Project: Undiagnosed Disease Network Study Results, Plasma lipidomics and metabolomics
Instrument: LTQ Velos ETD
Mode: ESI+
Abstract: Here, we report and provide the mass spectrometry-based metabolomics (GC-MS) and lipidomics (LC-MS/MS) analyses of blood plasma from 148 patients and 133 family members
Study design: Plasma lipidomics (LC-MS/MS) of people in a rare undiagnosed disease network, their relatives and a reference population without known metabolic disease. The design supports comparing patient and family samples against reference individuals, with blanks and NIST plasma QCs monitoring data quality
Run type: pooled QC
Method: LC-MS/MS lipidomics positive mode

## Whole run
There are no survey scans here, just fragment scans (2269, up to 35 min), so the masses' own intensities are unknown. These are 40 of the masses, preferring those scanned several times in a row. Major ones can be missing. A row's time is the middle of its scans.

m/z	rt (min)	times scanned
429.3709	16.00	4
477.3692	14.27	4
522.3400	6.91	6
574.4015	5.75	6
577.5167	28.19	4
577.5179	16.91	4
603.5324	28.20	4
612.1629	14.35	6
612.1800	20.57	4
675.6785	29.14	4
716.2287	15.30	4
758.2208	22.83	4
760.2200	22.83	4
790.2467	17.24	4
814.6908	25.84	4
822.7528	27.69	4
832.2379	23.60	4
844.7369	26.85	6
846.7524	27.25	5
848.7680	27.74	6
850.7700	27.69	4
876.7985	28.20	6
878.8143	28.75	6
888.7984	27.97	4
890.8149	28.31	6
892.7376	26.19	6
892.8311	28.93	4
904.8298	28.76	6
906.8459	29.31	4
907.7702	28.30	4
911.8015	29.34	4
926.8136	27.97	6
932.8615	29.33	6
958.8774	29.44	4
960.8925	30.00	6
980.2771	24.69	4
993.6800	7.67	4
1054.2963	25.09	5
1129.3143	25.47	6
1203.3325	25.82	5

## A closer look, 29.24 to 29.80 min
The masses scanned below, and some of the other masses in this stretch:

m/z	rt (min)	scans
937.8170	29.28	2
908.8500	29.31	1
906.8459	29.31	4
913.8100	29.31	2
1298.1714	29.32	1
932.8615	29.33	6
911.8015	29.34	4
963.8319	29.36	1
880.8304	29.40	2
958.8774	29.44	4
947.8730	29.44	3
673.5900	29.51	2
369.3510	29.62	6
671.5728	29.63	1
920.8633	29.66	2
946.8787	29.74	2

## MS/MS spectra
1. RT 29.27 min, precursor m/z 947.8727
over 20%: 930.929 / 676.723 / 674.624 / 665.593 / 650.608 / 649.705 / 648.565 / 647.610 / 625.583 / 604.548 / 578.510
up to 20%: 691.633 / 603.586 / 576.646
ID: Ion formula probably C59H115N2O6+. A better scan would help confirm this.
Peaks:
  576.646 = C40H82N+
  604.548 = C35H74NO6+
  647.610 = C41H79N2O3+
  648.565 = C41H76O5+•
  650.608 = C41H80NO4+
  691.633 = C43H83N2O4+

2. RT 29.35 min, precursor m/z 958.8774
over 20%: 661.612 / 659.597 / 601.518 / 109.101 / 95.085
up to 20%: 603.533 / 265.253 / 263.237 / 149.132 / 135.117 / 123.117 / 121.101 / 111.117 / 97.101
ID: Lipid: TG 58:3 (C61H112O6, [M+NH4]+). Only the total of carbons and double bonds is known.
Peaks:
  95.085 = C7H11+
  97.101 = C7H13+
  109.101 = C8H13+
  111.117 = C8H15+
  121.101 = C9H13+
  123.117 = C9H15+
  135.117 = C10H15+
  149.132 = C11H17+
  263.237 = C18H31O+
  265.253 = C18H33O+
  601.518 = C39H69O4+
  603.533 = C39H71O4+
  659.597 = C43H79O4+
  661.612 = C43H81O4+

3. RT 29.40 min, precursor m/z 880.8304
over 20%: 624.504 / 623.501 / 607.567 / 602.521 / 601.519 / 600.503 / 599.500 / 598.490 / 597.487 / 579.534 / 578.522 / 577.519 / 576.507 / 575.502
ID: Lipid: TG 52:0 (C55H106O6, [M+NH4]+). Sum composition; the individual chains are not resolved.
Peaks:
  579.534 = C37H71O4+
  607.567 = C39H75O4+

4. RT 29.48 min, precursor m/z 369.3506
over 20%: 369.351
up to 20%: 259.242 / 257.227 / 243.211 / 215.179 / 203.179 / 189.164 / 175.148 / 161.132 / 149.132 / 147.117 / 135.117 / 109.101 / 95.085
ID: Composition C27H45+; not identified further.
Peaks:
  95.085 = C7H11+
  109.101 = C8H13+
  135.117 = C10H15+
  147.117 = C11H15+
  149.132 = C11H17+
  161.132 = C12H17+
  175.148 = C13H19+
  189.164 = C14H21+
  203.179 = C15H23+
  215.179 = C16H23+
  243.211 = C18H27+
  257.227 = C19H29+
  259.242 = C19H31+
  369.351 = precursor

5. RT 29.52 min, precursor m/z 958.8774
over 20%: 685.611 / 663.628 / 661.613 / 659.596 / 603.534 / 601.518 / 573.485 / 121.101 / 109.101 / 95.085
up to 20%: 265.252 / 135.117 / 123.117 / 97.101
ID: Lipid: TG 58:3 (C61H112O6, [M+NH4]+).
Peaks:
  95.085 = C7H11+
  97.101 = C7H13+
  109.101 = C8H13+
  121.101 = C9H13+
  123.117 = C9H15+
  135.117 = C10H15+
  265.252 = C18H33O+
  573.485 = C37H65O4+
  601.518 = C39H69O4+
  603.534 = C39H71O4+
  659.596 = C43H79O4+
  661.613 = C43H81O4+
  663.628 = C43H83O4+
  685.611 = C45H81O4+

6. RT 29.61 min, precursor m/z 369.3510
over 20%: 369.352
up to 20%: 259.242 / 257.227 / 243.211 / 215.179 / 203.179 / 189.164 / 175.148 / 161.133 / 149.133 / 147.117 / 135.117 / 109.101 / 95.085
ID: Composition C27H45+; not identified further.
Peaks:
  95.085 = C7H11+
  109.101 = C8H13+
  135.117 = C10H15+
  147.117 = C11H15+
  149.133 = C11H17+
  161.133 = C12H17+
  175.148 = C13H19+
  189.164 = C14H21+
  203.179 = C15H23+
  215.179 = C16H23+
  243.211 = C18H27+
  257.227 = C19H29+
  259.242 = C19H31+
  369.352 = precursor

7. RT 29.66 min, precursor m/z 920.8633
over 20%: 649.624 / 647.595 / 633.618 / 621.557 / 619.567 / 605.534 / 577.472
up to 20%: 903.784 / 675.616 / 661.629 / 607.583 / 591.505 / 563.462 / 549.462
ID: triacylglycerol; TG 55:1; C58H110O6; [M+NH4]+. Sum composition; the individual chains are not resolved.
Peaks:
  619.567 = C40H75O4+
  633.618 = C42H81O3+
  647.595 = C42H79O4+
  675.616 = C43H81NO4+•

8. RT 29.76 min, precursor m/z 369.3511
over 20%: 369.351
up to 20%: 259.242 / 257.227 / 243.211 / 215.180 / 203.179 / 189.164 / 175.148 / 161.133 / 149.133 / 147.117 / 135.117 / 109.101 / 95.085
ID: Composition C27H45+; not identified further.
Peaks:
  95.085 = C7H11+
  109.101 = C8H13+
  135.117 = C10H15+
  147.117 = C11H15+
  149.133 = C11H17+
  161.133 = C12H17+
  175.148 = C13H19+
  189.164 = C14H21+
  203.179 = C15H23+
  215.180 = C16H23+
  243.211 = C18H27+
  257.227 = C19H29+
  259.242 = C19H31+
  369.351 = precursor

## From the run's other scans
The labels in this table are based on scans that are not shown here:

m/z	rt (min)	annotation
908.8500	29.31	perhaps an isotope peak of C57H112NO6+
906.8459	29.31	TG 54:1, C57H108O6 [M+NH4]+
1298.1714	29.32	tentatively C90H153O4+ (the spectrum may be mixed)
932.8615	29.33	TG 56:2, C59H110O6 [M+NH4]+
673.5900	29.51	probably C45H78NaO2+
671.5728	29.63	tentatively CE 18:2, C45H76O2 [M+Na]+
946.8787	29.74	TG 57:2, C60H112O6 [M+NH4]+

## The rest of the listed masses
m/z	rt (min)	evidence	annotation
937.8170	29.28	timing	probably [M+Na]+ of the molecule that gives 932.8615 (TG 56:2)
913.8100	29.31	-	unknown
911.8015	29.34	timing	probably [M+Na]+ of the molecule that gives 906.8459 (TG 54:1)
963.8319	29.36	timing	probably [M+Na]+ of the molecule that gives 958.8774 (TG 58:3)
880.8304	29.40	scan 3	TG 52:0, C55H106O6 [M+NH4]+
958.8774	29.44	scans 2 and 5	TG 58:3, C61H112O6 [M+NH4]+
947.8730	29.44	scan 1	tentatively C59H115N2O6+
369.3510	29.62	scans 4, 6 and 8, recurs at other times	C27H45+ (perhaps background, or a peak's tail)
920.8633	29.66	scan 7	TG 55:1, C58H110O6 [M+NH4]+

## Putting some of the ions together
- At 29.31 min, 2 masses probably come from one molecule, TG 54:1 (C57H108O6): 906.8459 [M+NH4]+ and 911.8015 [M+Na]+.
- At 29.33 min, 2 masses probably come from one molecule, TG 56:2 (C59H110O6): 932.8615 [M+NH4]+ and 937.8170 [M+Na]+.
- At 29.44 min, 2 masses probably come from one molecule, TG 58:3 (C61H112O6): 958.8774 [M+NH4]+ and 963.8319 [M+Na]+.